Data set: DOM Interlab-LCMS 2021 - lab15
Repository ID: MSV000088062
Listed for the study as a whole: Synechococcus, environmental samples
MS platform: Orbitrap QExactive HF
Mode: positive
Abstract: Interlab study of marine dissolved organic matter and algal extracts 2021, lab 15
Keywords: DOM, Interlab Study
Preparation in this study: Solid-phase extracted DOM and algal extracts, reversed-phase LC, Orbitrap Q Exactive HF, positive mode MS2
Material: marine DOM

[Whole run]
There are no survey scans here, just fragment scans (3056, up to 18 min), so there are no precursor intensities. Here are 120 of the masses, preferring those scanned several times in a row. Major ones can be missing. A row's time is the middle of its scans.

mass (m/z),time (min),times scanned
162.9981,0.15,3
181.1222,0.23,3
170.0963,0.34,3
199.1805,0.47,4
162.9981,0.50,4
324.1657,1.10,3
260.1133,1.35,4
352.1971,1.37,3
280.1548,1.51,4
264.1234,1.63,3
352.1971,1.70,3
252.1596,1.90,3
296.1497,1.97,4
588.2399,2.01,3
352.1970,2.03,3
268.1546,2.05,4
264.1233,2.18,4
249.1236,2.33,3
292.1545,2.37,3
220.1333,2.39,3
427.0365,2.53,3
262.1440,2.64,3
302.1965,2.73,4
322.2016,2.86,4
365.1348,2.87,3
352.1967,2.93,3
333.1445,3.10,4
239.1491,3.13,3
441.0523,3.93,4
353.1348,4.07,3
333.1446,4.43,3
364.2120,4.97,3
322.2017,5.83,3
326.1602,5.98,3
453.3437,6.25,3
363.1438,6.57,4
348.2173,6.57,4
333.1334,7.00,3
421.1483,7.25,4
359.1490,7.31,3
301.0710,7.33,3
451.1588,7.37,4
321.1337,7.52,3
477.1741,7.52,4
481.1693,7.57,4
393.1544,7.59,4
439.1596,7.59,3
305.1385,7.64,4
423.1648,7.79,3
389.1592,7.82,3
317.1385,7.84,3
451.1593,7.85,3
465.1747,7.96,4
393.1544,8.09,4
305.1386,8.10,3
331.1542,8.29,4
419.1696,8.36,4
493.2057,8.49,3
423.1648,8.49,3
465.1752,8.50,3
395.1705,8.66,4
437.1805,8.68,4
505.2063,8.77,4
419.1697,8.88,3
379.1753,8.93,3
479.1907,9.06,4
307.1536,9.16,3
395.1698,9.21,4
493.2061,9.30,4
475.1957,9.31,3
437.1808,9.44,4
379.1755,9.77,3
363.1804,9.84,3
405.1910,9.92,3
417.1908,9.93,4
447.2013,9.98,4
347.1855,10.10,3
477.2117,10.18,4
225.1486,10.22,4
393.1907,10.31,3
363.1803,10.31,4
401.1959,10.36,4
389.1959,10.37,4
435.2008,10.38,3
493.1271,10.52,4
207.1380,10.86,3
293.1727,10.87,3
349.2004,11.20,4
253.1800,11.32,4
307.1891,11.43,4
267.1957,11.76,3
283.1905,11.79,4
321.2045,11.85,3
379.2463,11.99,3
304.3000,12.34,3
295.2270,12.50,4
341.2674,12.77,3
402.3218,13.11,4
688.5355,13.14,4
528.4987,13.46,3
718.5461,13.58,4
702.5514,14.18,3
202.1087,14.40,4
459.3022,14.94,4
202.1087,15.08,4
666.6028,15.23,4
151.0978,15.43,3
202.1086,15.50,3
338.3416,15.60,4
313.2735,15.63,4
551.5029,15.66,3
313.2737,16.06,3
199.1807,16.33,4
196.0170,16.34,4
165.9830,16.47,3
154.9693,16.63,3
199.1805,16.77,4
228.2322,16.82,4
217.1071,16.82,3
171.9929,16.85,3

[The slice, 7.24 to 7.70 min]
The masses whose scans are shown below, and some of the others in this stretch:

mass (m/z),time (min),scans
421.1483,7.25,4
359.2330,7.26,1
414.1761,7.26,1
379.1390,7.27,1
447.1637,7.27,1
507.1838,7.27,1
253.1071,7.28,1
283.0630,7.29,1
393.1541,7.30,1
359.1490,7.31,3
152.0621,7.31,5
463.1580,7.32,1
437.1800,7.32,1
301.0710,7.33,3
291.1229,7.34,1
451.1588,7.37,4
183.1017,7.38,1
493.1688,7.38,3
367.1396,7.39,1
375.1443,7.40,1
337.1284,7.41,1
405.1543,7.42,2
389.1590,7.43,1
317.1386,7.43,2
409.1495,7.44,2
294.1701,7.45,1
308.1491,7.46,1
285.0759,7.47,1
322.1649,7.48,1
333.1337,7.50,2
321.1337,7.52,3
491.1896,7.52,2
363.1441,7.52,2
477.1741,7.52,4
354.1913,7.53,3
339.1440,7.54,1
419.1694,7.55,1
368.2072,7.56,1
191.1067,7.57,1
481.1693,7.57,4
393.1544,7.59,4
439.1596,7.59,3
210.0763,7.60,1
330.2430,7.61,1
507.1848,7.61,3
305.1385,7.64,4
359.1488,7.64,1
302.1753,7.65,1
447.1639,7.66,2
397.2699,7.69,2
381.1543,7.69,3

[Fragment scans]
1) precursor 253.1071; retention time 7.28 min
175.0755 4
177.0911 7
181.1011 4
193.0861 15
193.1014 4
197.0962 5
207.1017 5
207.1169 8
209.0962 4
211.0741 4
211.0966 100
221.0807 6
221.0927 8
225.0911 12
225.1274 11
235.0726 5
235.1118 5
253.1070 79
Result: Tentative composition C13H17O5+.
Peaks: 253.1070 = C13H17O5+ precursor; 221.0807 = C12H13O4+; 211.0966 = C11H15O4+; 207.1017 = C12H15O3+; 193.0861 = C11H13O3+; 177.0911 = C11H13O2+; 175.0755 = C11H11O2+

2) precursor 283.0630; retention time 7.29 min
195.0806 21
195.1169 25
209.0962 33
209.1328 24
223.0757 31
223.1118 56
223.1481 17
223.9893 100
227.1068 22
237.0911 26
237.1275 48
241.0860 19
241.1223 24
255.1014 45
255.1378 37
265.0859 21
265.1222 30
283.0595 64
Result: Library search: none. No formula scored well. Neutral losses: C3H9N to 223.9893.

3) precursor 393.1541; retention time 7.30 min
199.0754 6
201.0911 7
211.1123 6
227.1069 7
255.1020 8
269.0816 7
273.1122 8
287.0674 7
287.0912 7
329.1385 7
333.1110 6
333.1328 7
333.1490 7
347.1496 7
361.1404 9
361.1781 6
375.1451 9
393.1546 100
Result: Tentative composition C20H25O8+.
Peaks: 393.1546 = C20H25O8+ precursor; 375.1451 = C20H23O7+; 347.1496 = C19H23O6+; 329.1385 = C19H21O5+; 287.0912 = C16H15O5+; 273.1122 = C16H17O4+; 255.1020 = C16H15O3+; 227.1069 = C15H15O2+; 211.1123 = C15H15O+; 201.0911 = C13H13O2+; 199.0754 = C13H11O2+

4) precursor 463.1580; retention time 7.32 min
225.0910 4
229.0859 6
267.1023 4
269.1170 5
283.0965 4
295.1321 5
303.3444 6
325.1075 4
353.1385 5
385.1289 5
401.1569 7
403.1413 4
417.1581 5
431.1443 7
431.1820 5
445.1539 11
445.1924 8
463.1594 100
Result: Tentative composition C21H28NaO10+.
Peaks: 463.1594 = C21H28NaO10+ precursor; 403.1413 = C21H23O8+; 401.1569 = C20H26NaO7+; 385.1289 = C21H21O7+; 353.1385 = C19H22NaO5+; 325.1075 = C19H17O5+; 295.1321 = C17H20NaO3+; 229.0859 = C14H13O3+; 225.0910 = C15H13O2+

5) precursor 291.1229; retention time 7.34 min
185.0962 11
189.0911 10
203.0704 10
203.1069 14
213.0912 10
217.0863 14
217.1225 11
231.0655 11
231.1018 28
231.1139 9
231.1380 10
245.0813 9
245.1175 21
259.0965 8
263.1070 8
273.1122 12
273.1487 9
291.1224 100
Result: Ion formula C16H19O5+; adduct and structure open.
Peaks: 291.1224 = C16H19O5+ precursor; 273.1122 = C16H17O4+; 259.0965 = C15H15O4+; 245.1175 = C15H17O3+; 245.0813 = C14H13O4+; 231.1018 = C14H15O3+; 231.0655 = C13H11O4+; 217.1225 = C14H17O2+; 217.0863 = C13H13O3+; 213.0912 = C14H13O2+; 203.1069 = C13H15O2+; 203.0704 = C12H11O3+; 189.0911 = C12H13O2+; 185.0962 = C13H13O+

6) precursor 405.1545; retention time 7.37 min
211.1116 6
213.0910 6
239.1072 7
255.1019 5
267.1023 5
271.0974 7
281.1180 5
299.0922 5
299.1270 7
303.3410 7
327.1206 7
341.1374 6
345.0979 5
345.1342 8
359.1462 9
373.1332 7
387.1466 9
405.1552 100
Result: Likely formula C21H24O8 ([M+H]+, ion C21H25O8+).
Peaks: 405.1552 = C21H25O8+ precursor; 387.1466 = C21H23O7+; 345.1342 = C19H21O6+; 345.0979 = C18H17O7+; 299.0922 = C17H15O5+; 281.1180 = C18H17O3+; 271.0974 = C16H15O4+; 267.1023 = C17H15O3+; 255.1019 = C16H15O3+; 239.1072 = C16H15O2+; 213.0910 = C14H13O2+; 211.1116 = C15H15O+

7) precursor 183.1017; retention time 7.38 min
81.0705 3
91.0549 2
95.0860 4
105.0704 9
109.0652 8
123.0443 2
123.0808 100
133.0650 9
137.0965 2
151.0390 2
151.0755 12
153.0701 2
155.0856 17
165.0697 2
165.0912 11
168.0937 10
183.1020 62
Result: Ion formula C10H15O3+; adduct and structure open.
Peaks: 183.1020 = C10H15O3+ precursor; 165.0912 = C10H13O2+; 151.0755 = C9H11O2+; 133.0650 = C9H9O+; 123.0808 = C8H11O+; 109.0652 = C7H9O+; 105.0704 = C8H9+; 95.0860 = C7H11+

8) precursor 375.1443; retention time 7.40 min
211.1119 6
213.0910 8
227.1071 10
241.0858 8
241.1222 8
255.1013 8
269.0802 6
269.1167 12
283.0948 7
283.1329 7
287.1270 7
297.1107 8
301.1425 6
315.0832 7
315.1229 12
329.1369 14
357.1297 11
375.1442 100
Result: Likely formula C20H22O7 ([M+H]+, ion C20H23O7+). A better scan would help confirm this.
Peaks: 375.1442 = C20H23O7+ precursor; 315.1229 = C18H19O5+; 283.1329 = C18H19O3+; 241.1222 = C16H17O2+; 241.0858 = C15H13O3+; 227.1071 = C15H15O2+; 213.0910 = C14H13O2+; 211.1119 = C15H15O+

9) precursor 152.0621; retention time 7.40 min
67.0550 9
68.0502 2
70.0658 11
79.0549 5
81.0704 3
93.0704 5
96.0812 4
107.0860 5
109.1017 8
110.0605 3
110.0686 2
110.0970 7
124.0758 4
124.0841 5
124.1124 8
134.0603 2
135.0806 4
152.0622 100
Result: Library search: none. No formula scored well.

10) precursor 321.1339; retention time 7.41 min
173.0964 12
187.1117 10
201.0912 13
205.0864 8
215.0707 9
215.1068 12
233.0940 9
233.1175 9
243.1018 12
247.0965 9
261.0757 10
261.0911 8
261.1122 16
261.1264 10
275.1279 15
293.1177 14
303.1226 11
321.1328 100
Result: Likely formula C17H20O6 ([M+H]+, ion C17H21O6+).
Peaks: 321.1328 = C17H21O6+ precursor; 303.1226 = C17H19O5+; 275.1279 = C16H19O4+; 261.1122 = C15H17O4+; 261.0757 = C14H13O5+; 247.0965 = C14H15O4+; 243.1018 = C15H15O3+; 233.1175 = C14H17O3+; 215.1068 = C14H15O2+; 215.0707 = C13H11O3+; 205.0864 = C12H13O3+; 201.0912 = C13H13O2+; 187.1117 = C13H15O+; 173.0964 = C12H13O+

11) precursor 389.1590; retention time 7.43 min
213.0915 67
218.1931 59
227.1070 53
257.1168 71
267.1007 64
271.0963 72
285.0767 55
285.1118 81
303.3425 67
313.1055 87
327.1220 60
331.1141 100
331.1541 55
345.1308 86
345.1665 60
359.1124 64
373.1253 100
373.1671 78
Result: Likely metal adduct ion.

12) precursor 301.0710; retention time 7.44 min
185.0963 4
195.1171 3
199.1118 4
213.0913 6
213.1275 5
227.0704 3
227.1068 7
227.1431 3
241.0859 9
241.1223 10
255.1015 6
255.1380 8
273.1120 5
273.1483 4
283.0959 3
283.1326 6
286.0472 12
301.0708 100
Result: Ion formula C16H13O6+; adduct and structure open.

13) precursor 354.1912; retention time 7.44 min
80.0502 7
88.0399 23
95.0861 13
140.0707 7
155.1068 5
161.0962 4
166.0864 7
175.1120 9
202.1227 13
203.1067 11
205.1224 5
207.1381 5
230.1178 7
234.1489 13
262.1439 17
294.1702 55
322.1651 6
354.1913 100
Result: Likely formula C18H27NO6 ([M+H]+, ion C18H28NO6+).
Chance of each structure for C18H27NO6 [M+H]+: COC(=O)CC1C(C(C)=CC=CC(C)C(=O)OC)CNC1C(=O)OC (in silico), p=0.14; something else, p=0.86
Peaks: 354.1913 = C18H28NO6+ precursor; 322.1651 = C17H24NO5+; 294.1702 = C16H24NO4+; 262.1439 = C15H20NO3+; 234.1489 = C14H20NO2+; 207.1381 = C13H19O2+; 205.1224 = C13H17O2+; 203.1067 = C13H15O2+; 202.1227 = C13H16NO+; 175.1120 = C12H15O+; 166.0864 = C9H12NO2+; 161.0962 = C11H13O+; 155.1068 = C9H15O2+; 140.0707 = C7H10NO2+; 95.0861 = C7H11+; 88.0399 = C3H6NO2+; 80.0502 = C5H6N+

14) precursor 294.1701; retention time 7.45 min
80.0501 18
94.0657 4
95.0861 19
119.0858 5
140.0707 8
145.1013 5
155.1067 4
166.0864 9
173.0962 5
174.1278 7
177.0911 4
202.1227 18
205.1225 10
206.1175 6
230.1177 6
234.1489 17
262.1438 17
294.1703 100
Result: Ion formula C16H24NO4+; adduct and structure open.
Peaks: 294.1703 = C16H24NO4+ precursor; 262.1438 = C15H20NO3+; 234.1489 = C14H20NO2+; 230.1177 = C14H16NO2+; 206.1175 = C12H16NO2+; 205.1225 = C13H17O2+; 202.1227 = C13H16NO+; 177.0911 = C11H13O2+; 174.1278 = C12H16N+; 173.0962 = C12H13O+; 166.0864 = C9H12NO2+; 155.1067 = C9H15O2+; 145.1013 = C11H13+; 140.0707 = C7H10NO2+; 119.0858 = C9H11+; 95.0861 = C7H11+; 94.0657 = C6H8N+; 80.0501 = C5H6N+

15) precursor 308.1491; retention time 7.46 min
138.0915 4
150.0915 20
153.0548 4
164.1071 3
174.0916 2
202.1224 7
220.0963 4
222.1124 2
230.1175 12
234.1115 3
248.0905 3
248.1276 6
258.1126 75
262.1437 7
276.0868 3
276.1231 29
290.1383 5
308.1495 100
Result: Likely formula C16H21NO5 ([M+H]+, ion C16H22NO5+).
Peaks: 308.1495 = C16H22NO5+ precursor; 276.1231 = C15H18NO4+; 262.1437 = C15H20NO3+; 258.1126 = C15H16NO3+; 230.1175 = C14H16NO2+; 202.1224 = C13H16NO+; 153.0548 = C8H9O3+; 150.0915 = C9H12NO+; 138.0915 = C8H12NO+

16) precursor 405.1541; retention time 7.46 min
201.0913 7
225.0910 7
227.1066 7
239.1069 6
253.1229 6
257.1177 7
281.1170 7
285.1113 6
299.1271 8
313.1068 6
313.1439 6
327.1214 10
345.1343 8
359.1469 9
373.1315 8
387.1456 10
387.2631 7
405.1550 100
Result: Tentative composition C21H25O8+.
Peaks: 405.1550 = C21H25O8+ precursor; 387.1456 = C21H23O7+; 345.1343 = C19H21O6+; 313.1439 = C19H21O4+; 257.1177 = C16H17O3+; 253.1229 = C17H17O2+; 239.1069 = C16H15O2+; 227.1066 = C15H15O2+; 225.0910 = C15H13O2+; 201.0913 = C13H13O2+

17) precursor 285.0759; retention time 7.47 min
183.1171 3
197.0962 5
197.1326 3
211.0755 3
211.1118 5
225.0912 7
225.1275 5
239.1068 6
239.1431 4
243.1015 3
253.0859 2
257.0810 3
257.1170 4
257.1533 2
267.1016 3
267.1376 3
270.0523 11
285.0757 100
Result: Likely formula C16H12O5 ([M+H]+, ion C16H13O5+).

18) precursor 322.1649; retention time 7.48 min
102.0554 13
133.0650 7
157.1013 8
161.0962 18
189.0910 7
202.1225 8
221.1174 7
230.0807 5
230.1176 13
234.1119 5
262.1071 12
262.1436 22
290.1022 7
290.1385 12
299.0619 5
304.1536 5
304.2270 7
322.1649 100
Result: Ion formula C17H24NO5+; adduct and structure open.
Peaks: 322.1649 = C17H24NO5+ precursor; 290.1385 = C16H20NO4+; 262.1436 = C15H20NO3+; 230.1176 = C14H16NO2+; 221.1174 = C13H17O3+; 202.1225 = C13H16NO+; 189.0910 = C12H13O2+; 161.0962 = C11H13O+; 157.1013 = C12H13+; 133.0650 = C9H9O+; 102.0554 = C4H8NO2+

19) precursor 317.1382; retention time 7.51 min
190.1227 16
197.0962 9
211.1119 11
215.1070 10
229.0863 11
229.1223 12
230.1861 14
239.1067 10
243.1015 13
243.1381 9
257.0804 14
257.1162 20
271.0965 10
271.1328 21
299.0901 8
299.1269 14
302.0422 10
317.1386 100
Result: Ion formula C18H21O5+; adduct and structure open.
Peaks: 317.1386 = C18H21O5+ precursor; 271.1328 = C17H19O3+; 271.0965 = C16H15O4+; 243.1381 = C16H19O2+; 243.1015 = C15H15O3+; 239.1067 = C16H15O2+; 229.1223 = C15H17O2+; 229.0863 = C14H13O3+; 215.1070 = C14H15O2+; 211.1119 = C15H15O+; 197.0962 = C14H13O+

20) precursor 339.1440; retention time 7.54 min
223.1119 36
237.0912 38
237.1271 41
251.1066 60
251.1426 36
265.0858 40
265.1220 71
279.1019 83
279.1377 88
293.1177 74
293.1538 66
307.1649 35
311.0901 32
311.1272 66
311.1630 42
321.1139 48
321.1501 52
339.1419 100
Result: Ion formula C17H23O7+; adduct and structure open. Another ion of the same compound would help confirm this.

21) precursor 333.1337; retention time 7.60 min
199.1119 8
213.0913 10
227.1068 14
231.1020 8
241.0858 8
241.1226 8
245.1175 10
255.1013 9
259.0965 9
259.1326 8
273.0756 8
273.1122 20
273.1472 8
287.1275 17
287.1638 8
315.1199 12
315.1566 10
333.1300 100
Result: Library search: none. No formula scored well.

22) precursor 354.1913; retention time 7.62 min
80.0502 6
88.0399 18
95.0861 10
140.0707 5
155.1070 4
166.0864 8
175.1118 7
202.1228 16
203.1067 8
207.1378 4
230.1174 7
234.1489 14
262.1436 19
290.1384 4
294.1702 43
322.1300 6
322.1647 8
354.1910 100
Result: Likely formula C18H27NO6 ([M+H]+, ion C18H28NO6+).
Chance of each structure for C18H27NO6 [M+H]+: COC(=O)CC1C(C(C)=CC=CC(C)C(=O)OC)CNC1C(=O)OC (in silico), p=0.14; something else, p=0.86
Peaks: 354.1910 = C18H28NO6+ precursor; 322.1647 = C17H24NO5+; 294.1702 = C16H24NO4+; 262.1436 = C15H20NO3+; 234.1489 = C14H20NO2+; 207.1378 = C13H19O2+; 203.1067 = C13H15O2+; 202.1228 = C13H16NO+; 175.1118 = C12H15O+; 166.0864 = C9H12NO2+; 155.1070 = C9H15O2+; 140.0707 = C7H10NO2+; 95.0861 = C7H11+; 88.0399 = C3H6NO2+; 80.0502 = C5H6N+

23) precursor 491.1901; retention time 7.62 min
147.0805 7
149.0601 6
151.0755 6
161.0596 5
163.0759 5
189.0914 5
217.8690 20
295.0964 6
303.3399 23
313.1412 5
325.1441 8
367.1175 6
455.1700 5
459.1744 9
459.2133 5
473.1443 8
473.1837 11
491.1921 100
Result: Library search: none. No formula scored well. Neutral losses: 2 H2O to 455.1700.

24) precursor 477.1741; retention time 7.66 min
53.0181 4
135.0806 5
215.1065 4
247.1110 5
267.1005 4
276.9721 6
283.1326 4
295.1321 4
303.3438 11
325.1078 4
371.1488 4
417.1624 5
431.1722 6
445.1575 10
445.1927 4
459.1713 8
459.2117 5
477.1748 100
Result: Tentative composition C22H30NaO10+. A better scan would help confirm this.
Peaks: 477.1748 = C22H30NaO10+ precursor; 325.1078 = C19H17O5+; 295.1321 = C17H20NaO3+; 267.1005 = C15H16NaO3+; 247.1110 = C16H16NaO+; 215.1065 = C14H15O2+; 135.0806 = C9H11O+

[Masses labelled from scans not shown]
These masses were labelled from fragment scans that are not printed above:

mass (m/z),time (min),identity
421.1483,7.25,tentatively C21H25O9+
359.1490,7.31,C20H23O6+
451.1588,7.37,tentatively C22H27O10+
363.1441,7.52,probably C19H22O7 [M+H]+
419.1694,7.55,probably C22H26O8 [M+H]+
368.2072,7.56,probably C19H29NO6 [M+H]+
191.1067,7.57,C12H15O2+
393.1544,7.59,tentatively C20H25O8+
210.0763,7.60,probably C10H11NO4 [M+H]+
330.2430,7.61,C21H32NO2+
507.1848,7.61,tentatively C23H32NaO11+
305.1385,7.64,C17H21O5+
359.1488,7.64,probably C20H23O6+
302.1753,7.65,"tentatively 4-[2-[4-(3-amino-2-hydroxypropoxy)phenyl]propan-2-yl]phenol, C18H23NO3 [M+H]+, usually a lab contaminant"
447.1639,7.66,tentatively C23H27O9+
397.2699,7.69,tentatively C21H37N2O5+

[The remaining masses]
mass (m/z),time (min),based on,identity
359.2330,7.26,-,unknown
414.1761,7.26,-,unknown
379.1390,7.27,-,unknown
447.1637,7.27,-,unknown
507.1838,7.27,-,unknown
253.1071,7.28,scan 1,tentatively C13H17O5+
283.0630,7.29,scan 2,unknown
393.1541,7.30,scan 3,tentatively C20H25O8+
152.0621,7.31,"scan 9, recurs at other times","unknown (perhaps background, or a peak's tail)"
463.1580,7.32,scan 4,tentatively C21H28NaO10+
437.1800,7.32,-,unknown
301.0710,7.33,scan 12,probably C16H13O6+
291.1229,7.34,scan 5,C16H19O5+
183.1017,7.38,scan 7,C10H15O3+
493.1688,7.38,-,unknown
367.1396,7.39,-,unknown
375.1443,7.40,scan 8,probably C20H22O7 [M+H]+
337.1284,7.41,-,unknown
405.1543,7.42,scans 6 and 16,probably C21H24O8 [M+H]+
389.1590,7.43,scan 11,probably a metal adduct ion
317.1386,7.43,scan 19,C18H21O5+
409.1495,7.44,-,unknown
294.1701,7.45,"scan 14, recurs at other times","C16H24NO4+ (perhaps background, or a peak's tail)"
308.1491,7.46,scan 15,probably C16H21NO5 [M+H]+
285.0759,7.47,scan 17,probably C16H12O5 [M+H]+
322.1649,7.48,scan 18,C17H24NO5+
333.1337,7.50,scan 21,unknown
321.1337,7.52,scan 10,probably C17H20O6 [M+H]+
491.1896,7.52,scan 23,unknown
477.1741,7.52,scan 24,tentatively C22H30NaO10+
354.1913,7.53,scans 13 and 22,probably C18H27NO6 [M+H]+
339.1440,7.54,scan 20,probably C17H23O7+
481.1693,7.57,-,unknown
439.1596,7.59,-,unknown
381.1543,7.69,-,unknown